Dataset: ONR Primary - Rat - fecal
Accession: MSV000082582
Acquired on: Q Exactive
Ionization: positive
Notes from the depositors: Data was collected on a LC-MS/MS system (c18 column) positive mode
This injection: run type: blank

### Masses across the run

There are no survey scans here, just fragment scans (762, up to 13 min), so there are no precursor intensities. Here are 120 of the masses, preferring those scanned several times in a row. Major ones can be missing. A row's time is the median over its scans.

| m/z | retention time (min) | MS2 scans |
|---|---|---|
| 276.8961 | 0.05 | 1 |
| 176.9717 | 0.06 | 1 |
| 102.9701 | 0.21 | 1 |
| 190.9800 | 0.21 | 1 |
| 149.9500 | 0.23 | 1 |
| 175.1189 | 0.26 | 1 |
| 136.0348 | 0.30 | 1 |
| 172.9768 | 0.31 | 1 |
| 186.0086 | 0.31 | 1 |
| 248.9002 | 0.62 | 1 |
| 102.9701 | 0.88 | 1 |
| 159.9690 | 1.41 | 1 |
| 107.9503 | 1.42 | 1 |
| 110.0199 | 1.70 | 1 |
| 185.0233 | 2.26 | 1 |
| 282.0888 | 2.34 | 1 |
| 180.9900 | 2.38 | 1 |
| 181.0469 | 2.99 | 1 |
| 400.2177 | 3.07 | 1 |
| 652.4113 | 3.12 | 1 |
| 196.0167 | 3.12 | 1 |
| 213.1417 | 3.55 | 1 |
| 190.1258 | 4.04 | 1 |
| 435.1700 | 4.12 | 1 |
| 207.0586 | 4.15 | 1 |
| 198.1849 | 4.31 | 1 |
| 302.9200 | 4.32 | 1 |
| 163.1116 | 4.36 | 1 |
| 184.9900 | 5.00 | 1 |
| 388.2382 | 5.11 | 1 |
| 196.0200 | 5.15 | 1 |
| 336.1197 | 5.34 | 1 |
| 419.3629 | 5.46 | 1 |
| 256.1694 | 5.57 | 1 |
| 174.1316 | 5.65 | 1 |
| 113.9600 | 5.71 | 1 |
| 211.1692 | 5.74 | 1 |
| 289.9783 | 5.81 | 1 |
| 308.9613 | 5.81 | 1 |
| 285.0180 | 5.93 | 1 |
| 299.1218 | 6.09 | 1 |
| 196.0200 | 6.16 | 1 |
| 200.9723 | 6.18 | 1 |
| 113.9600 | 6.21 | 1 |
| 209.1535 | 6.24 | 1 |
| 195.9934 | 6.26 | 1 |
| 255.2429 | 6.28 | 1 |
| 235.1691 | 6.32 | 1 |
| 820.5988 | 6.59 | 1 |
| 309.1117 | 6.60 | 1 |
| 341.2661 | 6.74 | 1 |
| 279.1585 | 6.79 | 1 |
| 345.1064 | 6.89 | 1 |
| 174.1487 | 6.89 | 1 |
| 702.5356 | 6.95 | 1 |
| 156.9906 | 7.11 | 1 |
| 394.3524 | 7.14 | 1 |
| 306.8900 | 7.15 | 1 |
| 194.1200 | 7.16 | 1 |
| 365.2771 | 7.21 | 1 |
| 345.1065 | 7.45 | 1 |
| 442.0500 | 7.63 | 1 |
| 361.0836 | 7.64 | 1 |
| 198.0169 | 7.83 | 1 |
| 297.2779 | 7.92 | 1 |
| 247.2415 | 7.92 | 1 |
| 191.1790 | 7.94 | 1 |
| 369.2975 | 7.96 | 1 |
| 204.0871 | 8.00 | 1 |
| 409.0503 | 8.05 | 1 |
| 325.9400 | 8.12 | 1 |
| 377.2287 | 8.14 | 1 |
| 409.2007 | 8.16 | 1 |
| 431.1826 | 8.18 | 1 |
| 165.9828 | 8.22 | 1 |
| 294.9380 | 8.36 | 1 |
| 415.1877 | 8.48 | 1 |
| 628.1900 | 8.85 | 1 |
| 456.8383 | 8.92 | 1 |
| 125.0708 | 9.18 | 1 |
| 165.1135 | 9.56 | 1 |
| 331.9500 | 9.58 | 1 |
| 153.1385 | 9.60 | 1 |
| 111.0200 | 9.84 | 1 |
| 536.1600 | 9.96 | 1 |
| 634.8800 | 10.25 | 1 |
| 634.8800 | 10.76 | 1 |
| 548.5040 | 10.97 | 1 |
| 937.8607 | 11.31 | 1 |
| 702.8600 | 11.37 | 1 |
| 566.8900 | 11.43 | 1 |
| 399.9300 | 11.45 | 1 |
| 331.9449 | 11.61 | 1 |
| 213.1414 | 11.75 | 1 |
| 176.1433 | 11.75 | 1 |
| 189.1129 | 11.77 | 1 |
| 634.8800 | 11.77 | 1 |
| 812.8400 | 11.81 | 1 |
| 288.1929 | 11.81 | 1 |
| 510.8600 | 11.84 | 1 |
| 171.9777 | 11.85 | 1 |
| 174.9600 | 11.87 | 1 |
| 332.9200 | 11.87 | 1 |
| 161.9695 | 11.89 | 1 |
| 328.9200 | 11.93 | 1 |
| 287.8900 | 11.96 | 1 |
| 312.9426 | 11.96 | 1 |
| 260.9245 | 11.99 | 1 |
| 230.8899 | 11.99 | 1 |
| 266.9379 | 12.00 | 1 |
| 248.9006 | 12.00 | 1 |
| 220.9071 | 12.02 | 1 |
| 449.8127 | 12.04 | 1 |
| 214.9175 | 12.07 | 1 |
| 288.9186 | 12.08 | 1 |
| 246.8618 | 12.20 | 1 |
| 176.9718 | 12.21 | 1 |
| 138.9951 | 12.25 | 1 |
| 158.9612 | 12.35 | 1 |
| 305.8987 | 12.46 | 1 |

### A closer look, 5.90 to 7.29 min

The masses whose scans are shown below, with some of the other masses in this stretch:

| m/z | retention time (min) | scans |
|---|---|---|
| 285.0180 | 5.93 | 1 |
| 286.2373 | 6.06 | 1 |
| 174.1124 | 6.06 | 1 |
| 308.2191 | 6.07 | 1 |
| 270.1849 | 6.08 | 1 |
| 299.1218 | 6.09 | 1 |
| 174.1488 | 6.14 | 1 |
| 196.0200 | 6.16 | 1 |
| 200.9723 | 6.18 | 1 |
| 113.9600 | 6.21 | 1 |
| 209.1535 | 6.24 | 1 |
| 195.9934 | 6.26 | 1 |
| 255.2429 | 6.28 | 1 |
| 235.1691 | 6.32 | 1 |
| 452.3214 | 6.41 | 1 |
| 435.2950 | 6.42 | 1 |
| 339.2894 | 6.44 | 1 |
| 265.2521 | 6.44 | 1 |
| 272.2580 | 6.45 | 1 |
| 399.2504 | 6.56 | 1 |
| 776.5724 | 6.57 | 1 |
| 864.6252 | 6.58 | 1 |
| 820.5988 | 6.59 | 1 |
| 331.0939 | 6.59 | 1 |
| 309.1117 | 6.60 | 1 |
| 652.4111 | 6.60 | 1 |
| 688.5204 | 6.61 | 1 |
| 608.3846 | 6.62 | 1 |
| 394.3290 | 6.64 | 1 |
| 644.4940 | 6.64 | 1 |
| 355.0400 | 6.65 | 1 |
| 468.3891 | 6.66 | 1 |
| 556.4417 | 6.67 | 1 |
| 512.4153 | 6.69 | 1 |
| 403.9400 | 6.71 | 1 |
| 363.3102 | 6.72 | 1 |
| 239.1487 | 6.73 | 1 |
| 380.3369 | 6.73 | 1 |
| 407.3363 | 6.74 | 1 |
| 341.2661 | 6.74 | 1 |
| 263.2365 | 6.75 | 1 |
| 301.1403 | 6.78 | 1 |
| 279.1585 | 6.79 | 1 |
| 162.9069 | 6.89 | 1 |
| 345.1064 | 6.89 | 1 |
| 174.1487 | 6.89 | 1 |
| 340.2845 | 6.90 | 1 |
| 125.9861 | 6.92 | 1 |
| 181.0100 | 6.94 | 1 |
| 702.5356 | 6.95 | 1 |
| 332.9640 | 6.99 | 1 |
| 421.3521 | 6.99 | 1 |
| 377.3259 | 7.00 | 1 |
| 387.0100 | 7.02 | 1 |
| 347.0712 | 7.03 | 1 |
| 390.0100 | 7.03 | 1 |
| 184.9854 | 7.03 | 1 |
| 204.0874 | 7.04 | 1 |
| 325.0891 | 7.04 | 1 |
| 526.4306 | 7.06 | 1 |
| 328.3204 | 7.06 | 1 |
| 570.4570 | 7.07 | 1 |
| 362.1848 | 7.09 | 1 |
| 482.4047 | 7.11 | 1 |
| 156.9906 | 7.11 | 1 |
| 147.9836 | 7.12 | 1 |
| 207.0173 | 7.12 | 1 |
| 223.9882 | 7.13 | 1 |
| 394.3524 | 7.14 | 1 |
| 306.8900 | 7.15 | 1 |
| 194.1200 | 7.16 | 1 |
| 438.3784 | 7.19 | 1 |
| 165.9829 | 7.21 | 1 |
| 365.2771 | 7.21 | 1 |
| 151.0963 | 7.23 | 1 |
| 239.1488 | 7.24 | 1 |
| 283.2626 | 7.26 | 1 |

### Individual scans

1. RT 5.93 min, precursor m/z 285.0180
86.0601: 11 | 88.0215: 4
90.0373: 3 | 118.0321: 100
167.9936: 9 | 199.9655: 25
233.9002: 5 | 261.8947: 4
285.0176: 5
[M+H]+, C11H12N2OS3, c1ccc2sc(SSN3CCOCC3)nc2c1, 2-(Morpholinodithio)benzothiazole [level 2].
Peak assignments: 285.0176: C11H13N2OS3+ precursor | 199.9655: C7H6NS3+ (C4H7NO lost) | 167.9936: C7H6NS2+ | 118.0321: C4H8NOS+ | 90.0373: C3H8NS+ | 88.0215: C3H6NS+ | 86.0601: C4H8NO+

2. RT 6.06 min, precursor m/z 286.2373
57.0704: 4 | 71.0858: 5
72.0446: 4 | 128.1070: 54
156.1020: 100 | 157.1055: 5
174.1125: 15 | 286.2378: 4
C16H32NO3+; most likely C16H31NO3 as [M+H]+. No structure assigned. Confidence 0.71.
Peak assignments: 286.2378: C16H32NO3+ precursor | 174.1125: C8H16NO3+ | 156.1020: C8H14NO2+ | 128.1070: C7H14NO+ | 72.0446: C3H6NO+ | 71.0858: C5H11+

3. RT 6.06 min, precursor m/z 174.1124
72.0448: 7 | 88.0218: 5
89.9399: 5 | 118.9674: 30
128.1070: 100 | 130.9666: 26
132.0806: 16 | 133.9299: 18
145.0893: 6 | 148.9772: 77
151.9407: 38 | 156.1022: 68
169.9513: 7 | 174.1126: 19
C8H16NO3+; most likely C8H15NO3 as [M+H]+. No structure assigned.

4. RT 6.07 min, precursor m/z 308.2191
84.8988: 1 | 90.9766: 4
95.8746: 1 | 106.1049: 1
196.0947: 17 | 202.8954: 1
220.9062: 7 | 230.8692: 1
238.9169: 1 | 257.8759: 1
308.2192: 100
Comes out with scan 2, and the two masses fit one molecule, C16H31NO3, as [M+H]+ there and [M+Na]+ here. The ion is then C16H31NNaO3+.
Peak assignments: 308.2192: C16H31NNaO3+ precursor | 196.0947: C8H15NNaO3+

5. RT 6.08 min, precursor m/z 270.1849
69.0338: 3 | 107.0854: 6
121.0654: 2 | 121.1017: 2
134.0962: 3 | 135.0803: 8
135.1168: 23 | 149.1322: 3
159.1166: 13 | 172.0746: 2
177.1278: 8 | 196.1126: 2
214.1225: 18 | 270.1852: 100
C18H24NO+; most likely C18H23NO as [M+H]+. No structure assigned. Confidence 0.91.
Peak assignments: 270.1852: C18H24NO+ precursor | 214.1225: C14H16NO+ (C4H8 lost) | 196.1126: C14H14N+ (C4H10O lost) | 177.1278: C12H17O+ (C6H7N lost) | 159.1166: C12H15+ | 149.1322: C11H17+ | 135.1168: C10H15+ | 135.0803: C9H11O+ | 134.0962: C9H12N+ | 121.1017: C9H13+ | 121.0654: C8H9O+ | 107.0854: C8H11+ | 69.0338: C4H5O+

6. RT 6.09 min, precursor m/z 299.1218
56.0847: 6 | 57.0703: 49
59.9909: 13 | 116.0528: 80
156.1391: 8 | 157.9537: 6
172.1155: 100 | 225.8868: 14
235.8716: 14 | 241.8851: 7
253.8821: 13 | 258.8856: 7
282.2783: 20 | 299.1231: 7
Formula: undetermined. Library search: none.

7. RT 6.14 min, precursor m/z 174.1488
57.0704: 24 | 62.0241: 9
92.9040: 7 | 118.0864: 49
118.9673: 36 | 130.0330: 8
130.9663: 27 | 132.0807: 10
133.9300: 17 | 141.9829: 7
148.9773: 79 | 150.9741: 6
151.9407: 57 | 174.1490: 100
C9H20NO2+; most likely C9H19NO2 as [M+H]+. No structure assigned.

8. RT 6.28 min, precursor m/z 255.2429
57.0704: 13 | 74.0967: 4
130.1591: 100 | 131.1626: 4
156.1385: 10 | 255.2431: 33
C15H31N2O+; most likely C15H30N2O as [M+H]+. No structure assigned. Confidence 0.98.
Possible structures for C15H30N2O [M+H]+ (probability): 1,1-dibutyl-3-cyclohexylurea, CCCCN(CCCC)C(=O)NC1CCCCC1 0.32 | 3-cyclohexyl-1,1-bis(2-methylpropyl)urea, CC(C)CN(CC(C)C)C(=O)NC1CCCCC1 0.17 | something else 0.51
Peak assignments: 255.2431: C15H31N2O+ precursor | 156.1385: C9H18NO+ (C6H13N lost) | 130.1591: C8H20N+ | 74.0967: C4H12N+ | 57.0704: C4H9+

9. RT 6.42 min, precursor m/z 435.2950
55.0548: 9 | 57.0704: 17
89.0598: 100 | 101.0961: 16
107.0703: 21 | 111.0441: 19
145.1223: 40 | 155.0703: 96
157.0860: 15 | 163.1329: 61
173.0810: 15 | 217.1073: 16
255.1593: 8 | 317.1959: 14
Putatively Bis[2-(2-butoxyethoxy)ethyl] hexandioate (C22H42O8, [M+H]+): C(COC(=O)CCCCC(=O)OCCOCCOCCCC)OCCOCCCC.
Peak assignments: 317.1959: C16H29O6+ | 217.1073: C10H17O5+ | 173.0810: C8H13O4+ | 163.1329: C8H19O3+ | 157.0860: C8H13O3+ | 155.0703: C8H11O3+ | 145.1223: C8H17O2+ | 111.0441: C6H7O2+ | 107.0703: C4H11O3+ | 101.0961: C6H13O+ | 89.0598: C4H9O2+ | 57.0704: C4H9+ | 55.0548: C4H7+

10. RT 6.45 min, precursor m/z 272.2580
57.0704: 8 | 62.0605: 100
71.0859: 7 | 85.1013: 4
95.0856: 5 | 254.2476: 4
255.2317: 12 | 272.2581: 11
[M+H]+, C16H33NO2, CCCCCCCCCCCCCC(=O)NCCO, Myristoyl Ethanolamide [level 2] Chain isomers are possible.
Peak assignments: 272.2581: C16H34NO2+ precursor | 254.2476: C16H32NO+ (H2O lost) | 95.0856: C7H11+ | 85.1013: C6H13+ | 71.0859: C5H11+ | 62.0605: C2H8NO+ | 57.0704: C4H9+

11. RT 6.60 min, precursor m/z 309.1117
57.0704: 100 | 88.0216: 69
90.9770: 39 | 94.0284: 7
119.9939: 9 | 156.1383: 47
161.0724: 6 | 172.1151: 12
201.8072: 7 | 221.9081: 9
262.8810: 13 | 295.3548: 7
Candidate ion formulas, none certain: C11H21N2O6S+, score 0.11. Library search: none.

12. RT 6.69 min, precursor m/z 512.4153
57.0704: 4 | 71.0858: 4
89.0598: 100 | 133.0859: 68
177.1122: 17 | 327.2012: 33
C26H58NO8+; most likely C26H54O8 as [M+NH4]+. No structure assigned. Confidence 0.96.
Peak assignments: 327.2012: C14H31O8+ | 177.1122: C8H17O4+ | 133.0859: C6H13O3+ | 89.0598: C4H9O2+

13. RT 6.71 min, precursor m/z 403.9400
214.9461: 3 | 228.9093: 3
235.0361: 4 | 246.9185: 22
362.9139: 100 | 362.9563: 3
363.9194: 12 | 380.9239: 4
Reads as inorganic or metal-containing ion. Confidence 0.80.

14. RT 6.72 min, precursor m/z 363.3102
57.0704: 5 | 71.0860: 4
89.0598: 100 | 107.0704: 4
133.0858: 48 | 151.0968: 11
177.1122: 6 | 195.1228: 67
[M+H]+ of C20H42O5; a weak lead is 3,6,9,12-Tetraoxatetracosan-1-ol, CCCCCCCCCCCCOCCOCCOCCOCCO or something close to it. Confidence 0.50.
Peak assignments: 195.1228: C8H19O5+ | 151.0968: C6H15O4+ | 107.0704: C4H11O3+ | 57.0704: C4H9+

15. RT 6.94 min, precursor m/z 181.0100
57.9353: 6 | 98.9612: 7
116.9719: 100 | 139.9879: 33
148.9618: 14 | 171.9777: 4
Reads as inorganic or metal-containing ion. Confidence 0.80.

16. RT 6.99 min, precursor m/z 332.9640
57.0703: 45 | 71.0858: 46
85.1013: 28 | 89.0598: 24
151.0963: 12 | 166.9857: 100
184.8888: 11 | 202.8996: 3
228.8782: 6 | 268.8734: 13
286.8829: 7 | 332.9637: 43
Reads as inorganic or metal-containing ion. This scan alone may not settle the call. Confidence 0.78.

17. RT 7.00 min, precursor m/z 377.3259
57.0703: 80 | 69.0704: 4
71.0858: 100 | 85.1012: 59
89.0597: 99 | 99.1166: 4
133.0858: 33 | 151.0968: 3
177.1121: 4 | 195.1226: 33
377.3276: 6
[M+H]+ of C21H44O5; a weak lead is 2-[2-[2-(2-tridecoxyethoxy)ethoxy]ethoxy]ethanol, CCCCCCCCCCCCCOCCOCCOCCOCCO or something close to it. Confidence 0.52.
Possible structures for C21H44O5 [M+H]+ (probability): 2-[2-[2-(2-tridecoxyethoxy)ethoxy]ethoxy]ethanol, CCCCCCCCCCCCCOCCOCCOCCOCCO 0.35 | something else 0.65
Peak assignments: 377.3276: C21H45O5+ precursor | 195.1226: C8H19O5+ | 85.1012: C6H13+ | 71.0858: C5H11+ | 69.0704: C5H9+ | 57.0703: C4H9+

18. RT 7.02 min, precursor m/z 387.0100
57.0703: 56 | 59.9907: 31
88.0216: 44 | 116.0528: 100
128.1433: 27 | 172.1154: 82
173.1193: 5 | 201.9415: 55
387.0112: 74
Formula: undetermined. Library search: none.

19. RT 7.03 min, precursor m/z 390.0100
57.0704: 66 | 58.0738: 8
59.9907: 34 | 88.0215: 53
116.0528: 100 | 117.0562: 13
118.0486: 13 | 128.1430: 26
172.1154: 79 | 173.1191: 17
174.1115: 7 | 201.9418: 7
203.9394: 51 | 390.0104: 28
Formula: undetermined. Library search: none.

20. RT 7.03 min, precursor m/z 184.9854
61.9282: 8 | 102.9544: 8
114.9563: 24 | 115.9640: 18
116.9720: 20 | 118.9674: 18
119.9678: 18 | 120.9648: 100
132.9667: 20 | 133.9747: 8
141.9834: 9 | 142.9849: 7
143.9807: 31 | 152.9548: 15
Reads as inorganic or metal-containing ion. Confidence 0.80.

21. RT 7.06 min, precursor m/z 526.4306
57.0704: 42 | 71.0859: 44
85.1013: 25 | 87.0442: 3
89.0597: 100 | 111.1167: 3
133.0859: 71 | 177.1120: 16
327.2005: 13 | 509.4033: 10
[M+NH4]+ of C27H56O8; a weak lead is CCCCCCCCCCCCCOCCOCCOCCOCCOCCOCCOCCO or something close to it. Confidence 0.70.
Peak assignments: 509.4033: C27H57O8+ (NH3 lost) | 327.2005: C14H31O8+ | 85.1013: C6H13+ | 71.0859: C5H11+ | 57.0704: C4H9+

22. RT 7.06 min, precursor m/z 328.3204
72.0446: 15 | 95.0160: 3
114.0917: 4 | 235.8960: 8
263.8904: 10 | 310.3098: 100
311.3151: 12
[M+H]+ of C20H41NO2; a weak lead is 12-hydroxy-N,N-dimethyloctadecanamide, CCCCCCC(O)CCCCCCCCCCC(=O)N(C)C or something close to it. Confidence 0.51.
Possible structures for C20H41NO2 [M+H]+ (probability): 12-hydroxy-N,N-dimethyloctadecanamide, CCCCCCC(O)CCCCCCCCCCC(=O)N(C)C 0.42 | something else 0.58
Peak assignments: 310.3098: C20H40NO+ (H2O lost) | 114.0917: C6H12NO+ | 72.0446: C3H6NO+

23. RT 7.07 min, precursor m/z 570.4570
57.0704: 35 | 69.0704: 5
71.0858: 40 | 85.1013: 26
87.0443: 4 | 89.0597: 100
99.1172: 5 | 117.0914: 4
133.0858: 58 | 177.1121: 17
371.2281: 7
[M+NH4]+ of C29H60O9; a weak lead is CCCCCCCCCCCCCOCCOCCOCCOCCOCCOCCOCCOCCO or something close to it. Confidence 0.52.
Possible structures for C29H60O9 [M+NH4]+ (probability): CCCCCCCCCCCCCOCCOCCOCCOCCOCCOCCOCCOCCO 0.41 | CC(C)CCCCCCCCCCOCCOCCOCCOCCOCCOCCOCCOCCO 0.10 | something else 0.49
Peak assignments: 371.2281: C16H35O9+ | 177.1121: C8H17O4+ | 133.0858: C6H13O3+ | 117.0914: C6H13O2+ | 99.1172: C7H15+ | 89.0597: C4H9O2+ | 87.0443: C4H7O2+ | 85.1013: C6H13+ | 71.0858: C5H11+ | 69.0704: C5H9+ | 57.0704: C4H9+

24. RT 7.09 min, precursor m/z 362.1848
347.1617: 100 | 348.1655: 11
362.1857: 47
Ion formula probably C22H24N3O2+. Confidence 0.57.
Peak assignments: 362.1857: C22H24N3O2+ precursor | 347.1617: C21H21N3O2+•

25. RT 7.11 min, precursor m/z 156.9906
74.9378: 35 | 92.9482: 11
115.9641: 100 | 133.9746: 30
Reads as inorganic or metal-containing ion. Confidence 0.80.

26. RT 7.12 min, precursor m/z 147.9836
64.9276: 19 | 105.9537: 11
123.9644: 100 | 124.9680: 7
Reads as inorganic or metal-containing ion. Confidence 0.80.

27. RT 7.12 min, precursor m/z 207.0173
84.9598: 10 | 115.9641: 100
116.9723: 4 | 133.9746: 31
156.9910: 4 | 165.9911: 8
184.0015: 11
Reads as inorganic or metal-containing ion. Confidence 0.80.

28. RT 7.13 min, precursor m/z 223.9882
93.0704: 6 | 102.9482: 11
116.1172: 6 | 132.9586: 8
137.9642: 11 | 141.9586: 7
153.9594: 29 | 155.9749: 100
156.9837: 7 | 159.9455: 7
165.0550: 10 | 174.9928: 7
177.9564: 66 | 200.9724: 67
Reads as inorganic or metal-containing ion. Confidence 0.80.

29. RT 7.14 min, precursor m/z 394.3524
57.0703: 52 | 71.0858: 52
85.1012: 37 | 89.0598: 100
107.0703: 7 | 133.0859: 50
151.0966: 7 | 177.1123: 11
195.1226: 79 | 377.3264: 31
C21H48NO5+; most likely C21H44O5 as [M+NH4]+. No structure assigned. Confidence 0.99. Likely class: Organooxygen compounds.
Peak assignments: 377.3264: C21H45O5+ (NH3 lost) | 195.1226: C8H19O5+ | 151.0966: C6H15O4+ | 107.0703: C4H11O3+ | 85.1012: C6H13+ | 71.0858: C5H11+ | 57.0703: C4H9+

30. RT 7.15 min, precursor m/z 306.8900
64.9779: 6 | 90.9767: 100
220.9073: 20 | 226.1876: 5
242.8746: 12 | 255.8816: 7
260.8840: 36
Reads as inorganic or metal-containing ion. Confidence 0.80.

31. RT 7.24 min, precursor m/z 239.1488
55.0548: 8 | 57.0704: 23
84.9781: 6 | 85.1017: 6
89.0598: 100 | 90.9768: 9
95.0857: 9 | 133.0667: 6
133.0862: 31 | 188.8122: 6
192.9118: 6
Composition C10H23O6+; not identified further. Possibly formed in the source. Confidence 1.00.
Peak assignments: 133.0862: C6H13O3+ | 95.0857: C7H11+ | 89.0598: C4H9O2+ | 85.1017: C6H13+ | 57.0704: C4H9+ | 55.0548: C4H7+

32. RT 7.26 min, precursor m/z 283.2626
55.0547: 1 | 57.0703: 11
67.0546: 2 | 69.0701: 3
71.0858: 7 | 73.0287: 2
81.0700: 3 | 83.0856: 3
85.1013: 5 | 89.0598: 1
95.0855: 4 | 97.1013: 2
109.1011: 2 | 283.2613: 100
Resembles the [M+H]+ spectrum of FA 20:0 (m/z 313.3101); the precursor differs by -C2H6. Likely C18H34O2, observed as [M+H]+.
Peak assignments: 283.2613: C18H35O2+ precursor | 97.1013: C7H13+ | 95.0855: C7H11+ | 85.1013: C6H13+ | 83.0856: C6H11+ | 81.0700: C6H9+ | 73.0287: C3H5O2+ | 71.0858: C5H11+ | 69.0701: C5H9+ | 67.0546: C5H7+ | 57.0703: C4H9+ | 55.0547: C4H7+

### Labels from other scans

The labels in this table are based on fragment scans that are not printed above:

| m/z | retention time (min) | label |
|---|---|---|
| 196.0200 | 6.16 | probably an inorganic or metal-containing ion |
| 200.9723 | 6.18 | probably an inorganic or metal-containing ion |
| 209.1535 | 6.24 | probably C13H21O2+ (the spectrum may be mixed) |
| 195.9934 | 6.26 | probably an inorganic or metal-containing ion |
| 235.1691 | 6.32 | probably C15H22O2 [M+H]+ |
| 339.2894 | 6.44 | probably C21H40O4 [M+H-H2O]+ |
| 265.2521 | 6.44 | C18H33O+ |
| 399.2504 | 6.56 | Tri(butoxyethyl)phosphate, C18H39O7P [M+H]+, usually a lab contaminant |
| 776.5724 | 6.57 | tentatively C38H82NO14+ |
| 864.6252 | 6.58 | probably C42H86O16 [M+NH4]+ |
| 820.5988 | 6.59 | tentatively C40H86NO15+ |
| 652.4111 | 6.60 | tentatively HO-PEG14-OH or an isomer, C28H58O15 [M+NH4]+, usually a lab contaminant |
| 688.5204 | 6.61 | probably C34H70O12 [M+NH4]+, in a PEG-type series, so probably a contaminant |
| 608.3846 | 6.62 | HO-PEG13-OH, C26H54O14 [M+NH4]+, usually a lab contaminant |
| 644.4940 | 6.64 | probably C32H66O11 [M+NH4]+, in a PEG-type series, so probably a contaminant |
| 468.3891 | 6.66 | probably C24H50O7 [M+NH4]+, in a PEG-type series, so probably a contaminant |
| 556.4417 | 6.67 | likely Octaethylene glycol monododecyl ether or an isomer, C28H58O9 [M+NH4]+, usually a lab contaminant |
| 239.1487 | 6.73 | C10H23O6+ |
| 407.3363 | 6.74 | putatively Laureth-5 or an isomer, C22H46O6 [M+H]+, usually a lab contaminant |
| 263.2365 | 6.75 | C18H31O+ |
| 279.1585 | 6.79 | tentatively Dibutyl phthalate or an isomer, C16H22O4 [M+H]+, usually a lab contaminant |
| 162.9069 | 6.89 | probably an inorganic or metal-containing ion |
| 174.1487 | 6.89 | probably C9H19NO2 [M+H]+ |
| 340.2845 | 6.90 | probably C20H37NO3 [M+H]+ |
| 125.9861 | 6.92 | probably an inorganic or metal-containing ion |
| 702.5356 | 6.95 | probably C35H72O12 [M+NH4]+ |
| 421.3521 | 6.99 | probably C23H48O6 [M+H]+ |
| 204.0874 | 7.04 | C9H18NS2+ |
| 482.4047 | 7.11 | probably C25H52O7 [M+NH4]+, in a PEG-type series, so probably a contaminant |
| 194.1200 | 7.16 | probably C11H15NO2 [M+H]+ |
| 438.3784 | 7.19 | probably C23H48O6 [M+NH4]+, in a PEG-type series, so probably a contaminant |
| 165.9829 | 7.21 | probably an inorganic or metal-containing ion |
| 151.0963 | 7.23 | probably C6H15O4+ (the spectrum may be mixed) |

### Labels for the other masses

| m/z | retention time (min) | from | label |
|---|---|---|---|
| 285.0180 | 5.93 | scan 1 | putatively 2-(Morpholinodithio)benzothiazole, C11H12N2OS3 [M+H]+, usually a lab contaminant |
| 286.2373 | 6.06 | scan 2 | probably C16H31NO3 [M+H]+ |
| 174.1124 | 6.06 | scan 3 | probably C8H15NO3 [M+H]+ |
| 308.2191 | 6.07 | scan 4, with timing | probably [M+Na]+ of the molecule that gives 286.2373 (C16H31NO3) |
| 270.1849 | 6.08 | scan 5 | probably C18H23NO [M+H]+ |
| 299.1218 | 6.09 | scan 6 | unassigned |
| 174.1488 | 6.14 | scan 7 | probably C9H19NO2 [M+H]+ |
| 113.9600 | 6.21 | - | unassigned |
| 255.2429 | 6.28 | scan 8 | probably C15H30N2O [M+H]+ |
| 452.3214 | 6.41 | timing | probably [M+NH4]+ of the molecule that gives 435.2950 (putatively Bis[2-(2-butoxyethoxy)ethyl] hexandioate), usually a lab contaminant |
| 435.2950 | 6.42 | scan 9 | putatively Bis[2-(2-butoxyethoxy)ethyl] hexandioate, C22H42O8 [M+H]+, usually a lab contaminant |
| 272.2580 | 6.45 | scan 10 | putatively Myristoyl Ethanolamide or an isomer, C16H33NO2 [M+H]+ |
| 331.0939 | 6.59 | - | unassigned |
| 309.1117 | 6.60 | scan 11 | unassigned |
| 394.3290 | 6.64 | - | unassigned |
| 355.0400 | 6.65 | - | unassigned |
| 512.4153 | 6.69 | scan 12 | probably C26H54O8 [M+NH4]+, in a PEG-type series, so probably a contaminant |
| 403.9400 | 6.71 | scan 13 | probably an inorganic or metal-containing ion |
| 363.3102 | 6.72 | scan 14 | tentatively 3,6,9,12-Tetraoxatetracosan-1-ol or an isomer, C20H42O5 [M+H]+, usually a lab contaminant |
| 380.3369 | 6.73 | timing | probably [M+NH4]+ of the molecule that gives 363.3102 (tentatively 3,6,9,12-Tetraoxatetracosan-1-ol or an isomer), usually a lab contaminant |
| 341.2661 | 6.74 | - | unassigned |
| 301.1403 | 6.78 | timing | probably [M+Na]+ of the molecule that gives 279.1585 (tentatively Dibutyl phthalate or an isomer), usually a lab contaminant |
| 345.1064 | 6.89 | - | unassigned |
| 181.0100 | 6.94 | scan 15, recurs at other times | probably an inorganic or metal-containing ion (perhaps background, or a peak's tail) |
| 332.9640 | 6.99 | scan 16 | probably an inorganic or metal-containing ion |
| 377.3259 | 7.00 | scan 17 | tentatively 2-[2-[2-(2-tridecoxyethoxy)ethoxy]ethoxy]ethanol or an isomer, C21H44O5 [M+H]+, usually a lab contaminant |
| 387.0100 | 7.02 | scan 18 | unassigned |
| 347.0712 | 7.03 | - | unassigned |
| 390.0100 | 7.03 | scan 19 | unassigned |
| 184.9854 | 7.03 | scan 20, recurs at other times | probably an inorganic or metal-containing ion (perhaps background, or a peak's tail) |
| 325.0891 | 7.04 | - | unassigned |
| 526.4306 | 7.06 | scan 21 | tentatively CCCCCCCCCCCCCOCCOCCOCCOCCOCCOCCOCCO or an isomer, C27H56O8 [M+NH4]+, usually a lab contaminant |
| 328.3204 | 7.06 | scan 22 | tentatively 12-hydroxy-N,N-dimethyloctadecanamide or an isomer, C20H41NO2 [M+H]+ |
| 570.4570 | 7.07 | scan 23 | tentatively CCCCCCCCCCCCCOCCOCCOCCOCCOCCOCCOCCOCCO or an isomer, C29H60O9 [M+NH4]+, usually a lab contaminant |
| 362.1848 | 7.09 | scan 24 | tentatively C22H24N3O2+ |
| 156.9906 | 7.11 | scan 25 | probably an inorganic or metal-containing ion |
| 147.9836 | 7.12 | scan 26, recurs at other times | probably an inorganic or metal-containing ion (perhaps background, or a peak's tail) |
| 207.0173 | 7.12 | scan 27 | probably an inorganic or metal-containing ion |
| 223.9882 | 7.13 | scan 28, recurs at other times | probably an inorganic or metal-containing ion (perhaps background, or a peak's tail) |
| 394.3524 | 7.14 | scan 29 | probably C21H44O5 [M+NH4]+, in a PEG-type series, so probably a contaminant |
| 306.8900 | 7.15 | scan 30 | probably an inorganic or metal-containing ion |
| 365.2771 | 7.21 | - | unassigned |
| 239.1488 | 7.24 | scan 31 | C10H23O6+ |
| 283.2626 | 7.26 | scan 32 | probably C18H34O2 [M+H]+ |

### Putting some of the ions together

- At 6.06 min, 2 masses probably come from one molecule, C16H31NO3: 286.2373 [M+H]+ and 308.2191 [M+Na]+.
- At 6.42 min, 2 masses probably come from one molecule, putatively Bis[2-(2-butoxyethoxy)ethyl] hexandioate (C22H42O8), usually a lab contaminant: 435.2950 [M+H]+ and 452.3214 [M+NH4]+.
- At 6.72 min, 2 masses probably come from one molecule, tentatively 3,6,9,12-Tetraoxatetracosan-1-ol or an isomer (C20H42O5), usually a lab contaminant: 363.3102 [M+H]+ and 380.3369 [M+NH4]+.
- At 6.79 min, 2 masses probably come from one molecule, tentatively Dibutyl phthalate or an isomer (C16H22O4), usually a lab contaminant: 279.1585 [M+H]+ and 301.1403 [M+Na]+.